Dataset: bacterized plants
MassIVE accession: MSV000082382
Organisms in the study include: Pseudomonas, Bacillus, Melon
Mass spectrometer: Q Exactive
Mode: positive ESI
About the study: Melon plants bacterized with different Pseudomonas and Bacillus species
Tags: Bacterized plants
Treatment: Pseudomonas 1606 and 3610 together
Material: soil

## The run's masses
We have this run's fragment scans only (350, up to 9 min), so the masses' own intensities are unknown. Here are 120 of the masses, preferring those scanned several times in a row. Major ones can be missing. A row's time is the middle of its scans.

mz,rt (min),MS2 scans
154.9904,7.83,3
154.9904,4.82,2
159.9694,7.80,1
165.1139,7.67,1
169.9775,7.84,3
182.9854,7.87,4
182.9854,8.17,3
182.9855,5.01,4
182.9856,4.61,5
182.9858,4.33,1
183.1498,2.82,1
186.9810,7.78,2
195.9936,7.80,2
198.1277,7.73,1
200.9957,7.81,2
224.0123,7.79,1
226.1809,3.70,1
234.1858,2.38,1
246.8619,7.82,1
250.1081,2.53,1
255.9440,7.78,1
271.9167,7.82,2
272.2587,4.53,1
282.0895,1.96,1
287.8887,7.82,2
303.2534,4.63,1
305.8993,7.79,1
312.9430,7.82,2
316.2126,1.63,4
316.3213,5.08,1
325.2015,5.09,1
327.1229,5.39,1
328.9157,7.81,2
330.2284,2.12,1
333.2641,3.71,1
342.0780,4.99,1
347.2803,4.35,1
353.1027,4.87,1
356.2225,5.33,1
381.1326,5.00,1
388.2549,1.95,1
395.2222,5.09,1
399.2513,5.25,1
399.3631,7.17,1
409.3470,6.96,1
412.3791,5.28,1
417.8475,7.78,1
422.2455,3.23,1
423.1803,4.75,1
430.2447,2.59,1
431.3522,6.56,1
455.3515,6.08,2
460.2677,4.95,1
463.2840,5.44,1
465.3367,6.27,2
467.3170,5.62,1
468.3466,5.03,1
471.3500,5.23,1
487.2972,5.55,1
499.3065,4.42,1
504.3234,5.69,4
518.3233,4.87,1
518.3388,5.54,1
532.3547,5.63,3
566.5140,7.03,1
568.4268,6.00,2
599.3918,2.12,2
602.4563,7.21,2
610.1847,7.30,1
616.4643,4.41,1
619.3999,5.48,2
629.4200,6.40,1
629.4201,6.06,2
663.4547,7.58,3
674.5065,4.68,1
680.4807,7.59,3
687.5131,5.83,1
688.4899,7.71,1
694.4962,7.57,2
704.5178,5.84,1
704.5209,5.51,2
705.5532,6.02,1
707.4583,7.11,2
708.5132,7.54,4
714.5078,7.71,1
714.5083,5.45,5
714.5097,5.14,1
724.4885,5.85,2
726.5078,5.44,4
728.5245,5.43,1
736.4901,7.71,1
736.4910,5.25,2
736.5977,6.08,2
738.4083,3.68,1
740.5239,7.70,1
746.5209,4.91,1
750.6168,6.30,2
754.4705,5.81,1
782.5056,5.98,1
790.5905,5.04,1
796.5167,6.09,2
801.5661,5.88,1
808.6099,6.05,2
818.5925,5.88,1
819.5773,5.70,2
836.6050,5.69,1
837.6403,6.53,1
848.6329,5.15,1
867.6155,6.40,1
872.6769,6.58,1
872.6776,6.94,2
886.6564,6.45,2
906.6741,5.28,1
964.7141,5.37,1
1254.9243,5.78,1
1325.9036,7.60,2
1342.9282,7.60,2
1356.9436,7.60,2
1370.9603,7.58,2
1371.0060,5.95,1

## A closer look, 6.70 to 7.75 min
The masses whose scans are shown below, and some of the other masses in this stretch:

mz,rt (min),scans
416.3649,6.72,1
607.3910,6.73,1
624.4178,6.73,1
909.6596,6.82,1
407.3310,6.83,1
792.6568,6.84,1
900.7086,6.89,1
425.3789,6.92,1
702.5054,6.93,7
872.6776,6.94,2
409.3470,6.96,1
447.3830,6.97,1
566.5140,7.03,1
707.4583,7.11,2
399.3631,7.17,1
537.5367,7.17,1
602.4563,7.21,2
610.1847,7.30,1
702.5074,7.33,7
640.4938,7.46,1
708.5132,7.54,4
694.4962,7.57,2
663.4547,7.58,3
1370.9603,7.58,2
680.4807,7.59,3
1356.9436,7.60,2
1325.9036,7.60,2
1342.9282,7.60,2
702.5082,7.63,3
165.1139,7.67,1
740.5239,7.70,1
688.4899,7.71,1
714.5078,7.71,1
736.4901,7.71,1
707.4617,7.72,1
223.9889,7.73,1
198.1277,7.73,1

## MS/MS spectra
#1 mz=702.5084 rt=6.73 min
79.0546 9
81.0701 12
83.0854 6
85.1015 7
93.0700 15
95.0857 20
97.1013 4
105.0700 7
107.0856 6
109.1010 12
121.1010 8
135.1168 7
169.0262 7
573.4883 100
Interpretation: The ion is C38H73NO8P+. Confidence 0.99. Class: Glycerophospholipids.
Peak assignments:
- m/z 79.0546 C6H7+
- m/z 81.0701 C6H9+
- m/z 83.0854 C6H11+
- m/z 85.1015 C6H13+
- m/z 93.0700 C7H9+
- m/z 95.0857 C7H11+
- m/z 97.1013 C7H13+
- m/z 105.0700 C8H9+
- m/z 107.0856 C8H11+
- m/z 109.1010 C8H13+
- m/z 121.1010 C9H13+
- m/z 135.1168 C10H15+
- m/z 169.0262 C4H10O5P+
- m/z 573.4883 C37H65O4+

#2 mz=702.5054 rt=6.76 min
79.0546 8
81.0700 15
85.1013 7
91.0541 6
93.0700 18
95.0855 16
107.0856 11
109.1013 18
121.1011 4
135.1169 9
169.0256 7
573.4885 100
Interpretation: The ion is C38H73NO8P+. Confidence 0.99. Class: Glycerophospholipids.
Peak assignments:
- m/z 79.0546 C6H7+
- m/z 81.0700 C6H9+
- m/z 85.1013 C6H13+
- m/z 91.0541 C7H7+
- m/z 93.0700 C7H9+
- m/z 95.0855 C7H11+
- m/z 107.0856 C8H11+
- m/z 109.1013 C8H13+
- m/z 121.1011 C9H13+
- m/z 135.1169 C10H15+
- m/z 169.0256 C4H10O5P+
- m/z 573.4885 C37H65O4+

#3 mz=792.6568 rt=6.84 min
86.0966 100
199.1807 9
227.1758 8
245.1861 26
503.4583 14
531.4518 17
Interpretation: Ion formula probably C45H86N5O6+. This ion alone may not settle the call. Confidence 0.51.
Peak assignments:
- m/z 86.0966 C5H12N+
- m/z 199.1807 C11H23N2O+
- m/z 227.1758 C12H23N2O2+
- m/z 245.1861 C12H25N2O3+
- m/z 503.4583 C32H59N2O2+

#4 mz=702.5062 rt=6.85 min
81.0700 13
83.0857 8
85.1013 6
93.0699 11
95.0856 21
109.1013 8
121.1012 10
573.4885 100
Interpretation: The ion is C38H73NO8P+. Confidence 0.99. Class: Glycerophospholipids.
Peak assignments:
- m/z 81.0700 C6H9+
- m/z 83.0857 C6H11+
- m/z 85.1013 C6H13+
- m/z 93.0699 C7H9+
- m/z 95.0856 C7H11+
- m/z 109.1013 C8H13+
- m/z 121.1012 C9H13+
- m/z 573.4885 C37H65O4+

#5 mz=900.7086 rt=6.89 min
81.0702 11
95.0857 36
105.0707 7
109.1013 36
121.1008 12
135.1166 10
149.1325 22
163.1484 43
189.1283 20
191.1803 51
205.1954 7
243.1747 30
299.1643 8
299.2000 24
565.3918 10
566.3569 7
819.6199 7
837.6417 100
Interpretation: Ion formula probably C58H94NO6+. Confidence 0.55.
Peak assignments:
- m/z 81.0702 C6H9+
- m/z 95.0857 C7H11+
- m/z 105.0707 C8H9+
- m/z 109.1013 C8H13+
- m/z 121.1008 C9H13+
- m/z 135.1166 C10H15+
- m/z 149.1325 C11H17+
- m/z 163.1484 C12H19+
- m/z 189.1283 C13H17O+
- m/z 191.1803 C14H23+
- m/z 205.1954 C15H25+
- m/z 243.1747 C17H23O+
- m/z 299.1643 C19H23O3+
- m/z 299.2000 C20H27O2+
- m/z 565.3918 C36H53O5+
- m/z 837.6417 C56H85O5+

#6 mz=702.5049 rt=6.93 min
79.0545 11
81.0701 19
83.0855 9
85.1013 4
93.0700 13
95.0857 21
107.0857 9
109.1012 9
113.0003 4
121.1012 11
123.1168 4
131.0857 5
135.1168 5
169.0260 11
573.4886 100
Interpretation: The ion is C38H73NO8P+. Confidence 0.99. Class: Glycerophospholipids.
Peak assignments:
- m/z 79.0545 C6H7+
- m/z 81.0701 C6H9+
- m/z 83.0855 C6H11+
- m/z 85.1013 C6H13+
- m/z 93.0700 C7H9+
- m/z 95.0857 C7H11+
- m/z 107.0857 C8H11+
- m/z 109.1012 C8H13+
- m/z 113.0003 CH6O4P+
- m/z 121.1012 C9H13+
- m/z 123.1168 C9H15+
- m/z 131.0857 C10H11+
- m/z 135.1168 C10H15+
- m/z 169.0260 C4H10O5P+
- m/z 573.4886 C37H65O4+

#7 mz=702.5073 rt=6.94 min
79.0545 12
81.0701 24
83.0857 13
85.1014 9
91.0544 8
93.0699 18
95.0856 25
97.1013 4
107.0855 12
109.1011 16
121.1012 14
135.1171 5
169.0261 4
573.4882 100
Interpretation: The ion is C38H73NO8P+. Confidence 0.99. Class: Glycerophospholipids.
Peak assignments:
- m/z 79.0545 C6H7+
- m/z 81.0701 C6H9+
- m/z 83.0857 C6H11+
- m/z 85.1014 C6H13+
- m/z 91.0544 C7H7+
- m/z 93.0699 C7H9+
- m/z 95.0856 C7H11+
- m/z 97.1013 C7H13+
- m/z 107.0855 C8H11+
- m/z 109.1011 C8H13+
- m/z 121.1012 C9H13+
- m/z 135.1171 C10H15+
- m/z 169.0261 C4H10O5P+
- m/z 573.4882 C37H65O4+

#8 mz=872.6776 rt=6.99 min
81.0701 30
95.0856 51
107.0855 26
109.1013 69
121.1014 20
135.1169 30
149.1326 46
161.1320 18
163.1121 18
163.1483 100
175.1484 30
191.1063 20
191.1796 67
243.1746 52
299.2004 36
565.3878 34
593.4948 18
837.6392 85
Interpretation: Neutral losses: H2O + NH3 to 837.6392. Small ions: 163.1483 C12H19+, 161.1320 C12H17+, 149.1326 C11H17+, 135.1169 C10H15+, 121.1014 C9H13+, 109.1013 C8H13+, 107.0855 C8H11+, 95.0856 C7H11+, 81.0701 C6H9+.

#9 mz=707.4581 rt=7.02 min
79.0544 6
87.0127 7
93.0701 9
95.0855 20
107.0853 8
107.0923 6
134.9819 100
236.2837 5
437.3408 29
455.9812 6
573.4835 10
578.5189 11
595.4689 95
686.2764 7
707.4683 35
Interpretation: C38H69NaO8P+; most likely C38H69O8P as [M+Na]+. No structure assigned. Confidence 0.91. Class: Glycerophospholipids.
Peak assignments:
- m/z 79.0544 C6H7+
- m/z 93.0701 C7H9+
- m/z 95.0855 C7H11+
- m/z 107.0853 C8H11+
- m/z 134.9819 CH5NaO4P+
- m/z 707.4683 precursor

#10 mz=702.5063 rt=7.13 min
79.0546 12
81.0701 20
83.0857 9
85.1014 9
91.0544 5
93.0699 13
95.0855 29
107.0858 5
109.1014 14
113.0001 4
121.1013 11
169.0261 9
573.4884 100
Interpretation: The ion is C38H73NO8P+. Confidence 0.99. Class: Glycerophospholipids.
Peak assignments:
- m/z 79.0546 C6H7+
- m/z 81.0701 C6H9+
- m/z 83.0857 C6H11+
- m/z 85.1014 C6H13+
- m/z 91.0544 C7H7+
- m/z 93.0699 C7H9+
- m/z 95.0855 C7H11+
- m/z 107.0858 C8H11+
- m/z 109.1014 C8H13+
- m/z 113.0001 CH6O4P+
- m/z 121.1013 C9H13+
- m/z 169.0261 C4H10O5P+
- m/z 573.4884 C37H65O4+

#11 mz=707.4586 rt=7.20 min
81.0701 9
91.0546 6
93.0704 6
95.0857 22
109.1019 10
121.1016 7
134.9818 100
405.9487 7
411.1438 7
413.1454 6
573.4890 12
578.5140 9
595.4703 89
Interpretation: C38H69NaO8P+; most likely C38H69O8P as [M+Na]+. No structure assigned. Confidence 0.93. Class: Glycerophospholipids.
Peak assignments:
- m/z 81.0701 C6H9+
- m/z 91.0546 C7H7+
- m/z 93.0704 C7H9+
- m/z 95.0857 C7H11+
- m/z 109.1019 C8H13+
- m/z 121.1016 C9H13+
- m/z 134.9818 CH5NaO4P+

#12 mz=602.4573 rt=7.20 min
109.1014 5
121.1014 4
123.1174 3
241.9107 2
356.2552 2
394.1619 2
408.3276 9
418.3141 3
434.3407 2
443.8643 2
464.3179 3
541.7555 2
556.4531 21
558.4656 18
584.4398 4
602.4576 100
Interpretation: Neutral losses: CO2 to 558.4656, CH2O2 to 556.4531. Small ions: 123.1174 C9H15+, 121.1014 C9H13+, 109.1014 C8H13+.

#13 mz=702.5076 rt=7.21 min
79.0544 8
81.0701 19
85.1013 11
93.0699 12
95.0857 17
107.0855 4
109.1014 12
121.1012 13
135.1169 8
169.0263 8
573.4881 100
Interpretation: The ion is C38H73NO8P+. Confidence 0.99. Class: Glycerophospholipids.
Peak assignments:
- m/z 79.0544 C6H7+
- m/z 81.0701 C6H9+
- m/z 85.1013 C6H13+
- m/z 93.0699 C7H9+
- m/z 95.0857 C7H11+
- m/z 107.0855 C8H11+
- m/z 109.1014 C8H13+
- m/z 121.1012 C9H13+
- m/z 135.1169 C10H15+
- m/z 169.0263 C4H10O5P+
- m/z 573.4881 C37H65O4+

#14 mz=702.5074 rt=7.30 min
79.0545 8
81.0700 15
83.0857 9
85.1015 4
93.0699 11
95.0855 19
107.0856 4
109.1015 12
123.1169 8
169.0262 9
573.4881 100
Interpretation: The ion is C38H73NO8P+. Confidence 0.99. Class: Glycerophospholipids.
Peak assignments:
- m/z 79.0545 C6H7+
- m/z 81.0700 C6H9+
- m/z 83.0857 C6H11+
- m/z 85.1015 C6H13+
- m/z 93.0699 C7H9+
- m/z 95.0855 C7H11+
- m/z 107.0856 C8H11+
- m/z 109.1015 C8H13+
- m/z 123.1169 C9H15+
- m/z 169.0262 C4H10O5P+
- m/z 573.4881 C37H65O4+

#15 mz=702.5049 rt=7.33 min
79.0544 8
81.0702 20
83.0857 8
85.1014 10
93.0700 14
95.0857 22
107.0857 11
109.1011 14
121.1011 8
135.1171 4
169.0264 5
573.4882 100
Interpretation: The ion is C38H73NO8P+. Confidence 0.99. Class: Glycerophospholipids.
Peak assignments:
- m/z 79.0544 C6H7+
- m/z 81.0702 C6H9+
- m/z 83.0857 C6H11+
- m/z 85.1014 C6H13+
- m/z 93.0700 C7H9+
- m/z 95.0857 C7H11+
- m/z 107.0857 C8H11+
- m/z 109.1011 C8H13+
- m/z 121.1011 C9H13+
- m/z 135.1171 C10H15+
- m/z 169.0264 C4H10O5P+
- m/z 573.4882 C37H65O4+

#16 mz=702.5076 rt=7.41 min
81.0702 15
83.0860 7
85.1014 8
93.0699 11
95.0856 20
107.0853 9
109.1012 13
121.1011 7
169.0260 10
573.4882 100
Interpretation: The ion is C38H73NO8P+. Confidence 0.99.
Peak assignments:
- m/z 81.0702 C6H9+
- m/z 83.0860 C6H11+
- m/z 85.1014 C6H13+
- m/z 93.0699 C7H9+
- m/z 95.0856 C7H11+
- m/z 107.0853 C8H11+
- m/z 109.1012 C8H13+
- m/z 121.1011 C9H13+
- m/z 169.0260 C4H10O5P+
- m/z 573.4882 C37H65O4+

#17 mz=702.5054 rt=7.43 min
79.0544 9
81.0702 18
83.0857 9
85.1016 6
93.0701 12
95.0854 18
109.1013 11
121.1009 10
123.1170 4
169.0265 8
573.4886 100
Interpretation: The ion is C38H73NO8P+. Confidence 0.99.
Peak assignments:
- m/z 79.0544 C6H7+
- m/z 81.0702 C6H9+
- m/z 83.0857 C6H11+
- m/z 85.1016 C6H13+
- m/z 93.0701 C7H9+
- m/z 95.0854 C7H11+
- m/z 109.1013 C8H13+
- m/z 121.1009 C9H13+
- m/z 123.1170 C9H15+
- m/z 169.0265 C4H10O5P+
- m/z 573.4886 C37H65O4+

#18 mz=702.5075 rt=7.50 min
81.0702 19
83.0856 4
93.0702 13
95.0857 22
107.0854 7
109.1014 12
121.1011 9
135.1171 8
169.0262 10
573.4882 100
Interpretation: The ion is C38H73NO8P+. Confidence 0.99. Class: Glycerophospholipids.
Peak assignments:
- m/z 81.0702 C6H9+
- m/z 83.0856 C6H11+
- m/z 93.0702 C7H9+
- m/z 95.0857 C7H11+
- m/z 107.0854 C8H11+
- m/z 109.1014 C8H13+
- m/z 121.1011 C9H13+
- m/z 135.1171 C10H15+
- m/z 169.0262 C4H10O5P+
- m/z 573.4882 C37H65O4+

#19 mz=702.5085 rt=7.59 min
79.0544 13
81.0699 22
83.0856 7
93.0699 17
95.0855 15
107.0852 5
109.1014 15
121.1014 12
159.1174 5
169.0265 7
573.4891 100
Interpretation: The ion is C38H73NO8P+. Confidence 0.99.
Peak assignments:
- m/z 79.0544 C6H7+
- m/z 81.0699 C6H9+
- m/z 83.0856 C6H11+
- m/z 93.0699 C7H9+
- m/z 95.0855 C7H11+
- m/z 107.0852 C8H11+
- m/z 109.1014 C8H13+
- m/z 121.1014 C9H13+
- m/z 159.1174 C12H15+
- m/z 169.0265 C4H10O5P+
- m/z 573.4891 C37H65O4+

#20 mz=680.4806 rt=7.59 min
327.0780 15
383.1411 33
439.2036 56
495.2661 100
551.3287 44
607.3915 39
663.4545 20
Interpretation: [M+NH4]+ of C42H63O4P, probably Tris(2,4-di-tert-butylphenyl)phosphate, CC(C)(C)c1ccc(OP(=O)(Oc2ccc(C(C)(C)C)cc2C(C)(C)C)Oc2ccc(C(C)(C)C)cc2C(C)(C)C)c(C(C)(C)C)c1. Confidence 0.84. Class: Organic phosphoric acids and derivatives.
Possible structures for C42H63O4P [M+NH4]+ (probability):
- Tris(2,4-di-tert-butylphenyl)phosphate, CC(C)(C)c1ccc(OP(=O)(Oc2ccc(C(C)(C)C)cc2C(C)(C)C)Oc2ccc(C(C)(C)C)cc2C(C)(C)C)c(C(C)(C)C)c1 (0.84)
- other (0.16)
Peak assignments:
- m/z 327.0780 C18H16O4P+
- m/z 383.1411 C22H24O4P+
- m/z 439.2036 C26H32O4P+
- m/z 495.2661 C30H40O4P+ (C12H27N lost)
- m/z 551.3287 C34H48O4P+ (C8H19N lost)
- m/z 607.3915 C38H56O4P+ (C4H11N lost)
- m/z 663.4545 C42H64O4P+ (NH3 lost)

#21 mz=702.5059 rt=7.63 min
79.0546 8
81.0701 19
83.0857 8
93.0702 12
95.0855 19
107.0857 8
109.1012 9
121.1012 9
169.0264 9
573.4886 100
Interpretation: The ion is C38H73NO8P+. Confidence 0.99. Class: Glycerophospholipids.
Peak assignments:
- m/z 79.0546 C6H7+
- m/z 81.0701 C6H9+
- m/z 83.0857 C6H11+
- m/z 93.0702 C7H9+
- m/z 95.0855 C7H11+
- m/z 107.0857 C8H11+
- m/z 109.1012 C8H13+
- m/z 121.1012 C9H13+
- m/z 169.0264 C4H10O5P+
- m/z 573.4886 C37H65O4+

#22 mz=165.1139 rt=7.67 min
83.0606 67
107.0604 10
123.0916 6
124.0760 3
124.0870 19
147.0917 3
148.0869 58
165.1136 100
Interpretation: The ion is C8H13N4+. Confidence 1.00.
Peak assignments:
- m/z 83.0606 C4H7N2+ (C4H6N2 lost)
- m/z 107.0604 C6H7N2+ (C2H6N2 lost)
- m/z 123.0916 C7H11N2+ (CH2N2 lost)
- m/z 124.0870 C6H10N3+ (C2H3N lost)
- m/z 148.0869 C8H10N3+ (NH3 lost)
- m/z 165.1136 precursor

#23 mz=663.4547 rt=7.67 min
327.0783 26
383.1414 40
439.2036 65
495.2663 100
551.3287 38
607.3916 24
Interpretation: Comes out with scan 20, and together they fit one molecule, C42H63O4P, as [M+NH4]+ there and [M+H]+ here. The ion is then C42H64O4P+.
Peak assignments:
- m/z 327.0783 C18H16O4P+
- m/z 383.1414 C22H24O4P+
- m/z 439.2036 C26H32O4P+
- m/z 495.2663 C30H40O4P+ (C12H24 lost)
- m/z 551.3287 C34H48O4P+ (C8H16 lost)
- m/z 607.3916 C38H56O4P+ (C4H8 lost)

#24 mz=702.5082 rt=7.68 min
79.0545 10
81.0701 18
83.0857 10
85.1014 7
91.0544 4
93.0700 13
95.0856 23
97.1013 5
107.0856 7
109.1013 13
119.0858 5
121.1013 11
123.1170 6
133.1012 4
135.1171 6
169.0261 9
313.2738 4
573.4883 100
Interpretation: The ion is C38H73NO8P+. Confidence 0.99. Class: Glycerophospholipids.
Peak assignments:
- m/z 79.0545 C6H7+
- m/z 81.0701 C6H9+
- m/z 83.0857 C6H11+
- m/z 85.1014 C6H13+
- m/z 91.0544 C7H7+
- m/z 93.0700 C7H9+
- m/z 95.0856 C7H11+
- m/z 97.1013 C7H13+
- m/z 107.0856 C8H11+
- m/z 109.1013 C8H13+
- m/z 119.0858 C9H11+
- m/z 121.1013 C9H13+
- m/z 123.1170 C9H15+
- m/z 133.1012 C10H13+
- m/z 135.1171 C10H15+
- m/z 169.0261 C4H10O5P+
- m/z 313.2738 C19H37O3+
- m/z 573.4883 C37H65O4+

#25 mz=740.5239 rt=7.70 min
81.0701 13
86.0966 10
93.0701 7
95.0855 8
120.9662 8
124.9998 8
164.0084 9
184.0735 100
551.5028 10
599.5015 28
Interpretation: The ion is C41H75NO8P+. Confidence 1.00. Class: Glycerophospholipids.
Peak assignments:
- m/z 81.0701 C6H9+
- m/z 86.0966 C5H12N+
- m/z 93.0701 C7H9+
- m/z 95.0855 C7H11+
- m/z 124.9998 C2H6O4P+
- m/z 184.0735 C5H15NO4P+
- m/z 551.5028 C35H67O4+ (C6H8NO4P lost)
- m/z 599.5015 C39H67O4+ (C2H8NO4P lost)

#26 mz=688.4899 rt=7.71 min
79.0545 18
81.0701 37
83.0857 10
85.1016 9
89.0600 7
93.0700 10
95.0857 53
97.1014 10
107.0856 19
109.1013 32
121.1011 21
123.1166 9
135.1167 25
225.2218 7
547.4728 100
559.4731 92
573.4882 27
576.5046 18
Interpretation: The ion is C37H71NO8P+. Confidence 0.98. Class: Glycerophospholipids.
Peak assignments:
- m/z 79.0545 C6H7+
- m/z 81.0701 C6H9+
- m/z 83.0857 C6H11+
- m/z 85.1016 C6H13+
- m/z 93.0700 C7H9+
- m/z 95.0857 C7H11+
- m/z 97.1014 C7H13+
- m/z 107.0856 C8H11+
- m/z 109.1013 C8H13+
- m/z 121.1011 C9H13+
- m/z 123.1166 C9H15+
- m/z 135.1167 C10H15+
- m/z 225.2218 C15H29O+
- m/z 547.4728 C35H63O4+ (C2H8NO4P lost)
- m/z 559.4731 C36H63O4+

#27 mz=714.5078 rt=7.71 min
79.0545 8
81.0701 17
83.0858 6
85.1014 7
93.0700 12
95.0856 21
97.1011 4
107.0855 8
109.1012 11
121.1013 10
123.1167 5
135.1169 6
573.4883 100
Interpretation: PE 34:3, C39H72NO8P, [M+H]+; phosphatidylethanolamine by its class-specific fragments.
Peak assignments:
- m/z 79.0545 C6H7+
- m/z 81.0701 C6H9+
- m/z 83.0858 C6H11+
- m/z 85.1014 C6H13+
- m/z 93.0700 C7H9+
- m/z 95.0856 C7H11+
- m/z 97.1011 C7H13+
- m/z 107.0855 C8H11+
- m/z 109.1012 C8H13+
- m/z 121.1013 C9H13+
- m/z 123.1167 C9H15+
- m/z 135.1169 C10H15+
- m/z 573.4883 C37H65O4+ (C2H8NO4P lost)

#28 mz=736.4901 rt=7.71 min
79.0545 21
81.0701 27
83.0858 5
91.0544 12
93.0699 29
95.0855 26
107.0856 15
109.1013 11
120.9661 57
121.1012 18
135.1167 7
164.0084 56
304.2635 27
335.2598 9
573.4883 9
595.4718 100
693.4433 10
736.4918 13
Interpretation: Elutes with scan 27, and together they fit one molecule, C39H72NO8P, as [M+H]+ there and [M+Na]+ here. The ion is then C39H72NNaO8P+.
Peak assignments:
- m/z 79.0545 C6H7+
- m/z 81.0701 C6H9+
- m/z 83.0858 C6H11+
- m/z 91.0544 C7H7+
- m/z 93.0699 C7H9+
- m/z 95.0855 C7H11+
- m/z 107.0856 C8H11+
- m/z 109.1013 C8H13+
- m/z 121.1012 C9H13+
- m/z 135.1167 C10H15+
- m/z 164.0084 C2H8NNaO4P+
- m/z 304.2635 C20H34NO+
- m/z 335.2598 C21H35O3+
- m/z 693.4433 C37H67NaO8P+ (C2H5N lost)
- m/z 736.4918 precursor

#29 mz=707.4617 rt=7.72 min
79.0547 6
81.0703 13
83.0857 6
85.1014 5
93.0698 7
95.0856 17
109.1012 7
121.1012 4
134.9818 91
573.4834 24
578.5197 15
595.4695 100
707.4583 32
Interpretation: C38H69NaO8P+; most likely C38H69O8P as [M+Na]+. No structure assigned. Confidence 0.94. Class: Glycerophospholipids.
Peak assignments:
- m/z 79.0547 C6H7+
- m/z 81.0703 C6H9+
- m/z 83.0857 C6H11+
- m/z 85.1014 C6H13+
- m/z 93.0698 C7H9+
- m/z 95.0856 C7H11+
- m/z 109.1012 C8H13+
- m/z 121.1012 C9H13+
- m/z 134.9818 CH5NaO4P+
- m/z 707.4583 precursor

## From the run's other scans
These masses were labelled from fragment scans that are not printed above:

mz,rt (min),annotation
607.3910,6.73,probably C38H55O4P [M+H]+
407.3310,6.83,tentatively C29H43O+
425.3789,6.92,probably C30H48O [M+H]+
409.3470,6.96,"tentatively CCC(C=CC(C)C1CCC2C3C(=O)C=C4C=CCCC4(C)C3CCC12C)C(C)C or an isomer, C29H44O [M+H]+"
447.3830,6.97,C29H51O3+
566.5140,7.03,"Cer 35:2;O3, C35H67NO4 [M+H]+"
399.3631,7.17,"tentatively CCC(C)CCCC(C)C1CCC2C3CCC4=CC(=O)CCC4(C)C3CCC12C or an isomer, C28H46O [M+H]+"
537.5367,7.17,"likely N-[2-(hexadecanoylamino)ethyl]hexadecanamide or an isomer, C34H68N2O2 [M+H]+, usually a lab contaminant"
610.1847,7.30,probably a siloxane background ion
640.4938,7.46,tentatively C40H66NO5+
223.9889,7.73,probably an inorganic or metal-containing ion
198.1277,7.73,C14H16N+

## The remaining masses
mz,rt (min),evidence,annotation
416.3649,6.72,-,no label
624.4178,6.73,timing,probably [M+NH4]+ of the molecule that gives 607.3910 (C38H55O4P)
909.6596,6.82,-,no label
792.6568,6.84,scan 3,tentatively C45H86N5O6+
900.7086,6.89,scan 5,tentatively C58H94NO6+
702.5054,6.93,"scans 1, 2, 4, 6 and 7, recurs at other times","C38H73NO8P+ (perhaps background, or a peak's tail)"
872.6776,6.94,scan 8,no label
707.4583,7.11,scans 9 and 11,probably C38H69O8P [M+Na]+
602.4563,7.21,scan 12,no label
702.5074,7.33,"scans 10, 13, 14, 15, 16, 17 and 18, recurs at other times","C38H73NO8P+ (perhaps background, or a peak's tail)"
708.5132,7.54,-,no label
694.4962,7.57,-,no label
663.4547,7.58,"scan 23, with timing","probably [M+H]+ of the molecule that gives 680.4807 (likely Tris(2,4-di-tert-butylphenyl)phosphate), usually a lab contaminant"
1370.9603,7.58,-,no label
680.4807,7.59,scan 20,"likely Tris(2,4-di-tert-butylphenyl)phosphate, C42H63O4P [M+NH4]+, usually a lab contaminant"
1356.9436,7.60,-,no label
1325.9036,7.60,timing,"probably [2M+H]+ of the molecule that gives 680.4807 (likely Tris(2,4-di-tert-butylphenyl)phosphate), usually a lab contaminant"
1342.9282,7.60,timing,"probably [2M+NH4]+ of the molecule that gives 680.4807 (likely Tris(2,4-di-tert-butylphenyl)phosphate), usually a lab contaminant"
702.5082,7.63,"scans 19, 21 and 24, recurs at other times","C38H73NO8P+ (perhaps background, or a peak's tail)"
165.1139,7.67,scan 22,C8H13N4+
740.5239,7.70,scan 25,C41H75NO8P+
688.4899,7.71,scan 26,C37H71NO8P+
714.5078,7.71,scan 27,"PE 34:3, C39H72NO8P [M+H]+"
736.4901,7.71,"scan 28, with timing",probably [M+Na]+ of the molecule that gives 714.5078 (PE 34:3)
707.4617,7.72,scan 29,probably C38H69O8P [M+Na]+

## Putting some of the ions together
- At 6.73 min, 2 masses probably come from one molecule, C38H55O4P: 607.3910 [M+H]+ and 624.4178 [M+NH4]+.
- At 7.59 min, 4 masses probably come from one molecule, likely Tris(2,4-di-tert-butylphenyl)phosphate (C42H63O4P), usually a lab contaminant: 680.4807 [M+NH4]+, 663.4547 [M+H]+, 1325.9036 [2M+H]+ and 1342.9282 [2M+NH4]+.
- At 7.71 min, 2 masses probably come from one molecule, PE 34:3 (C39H72NO8P): 714.5078 [M+H]+ and 736.4901 [M+Na]+.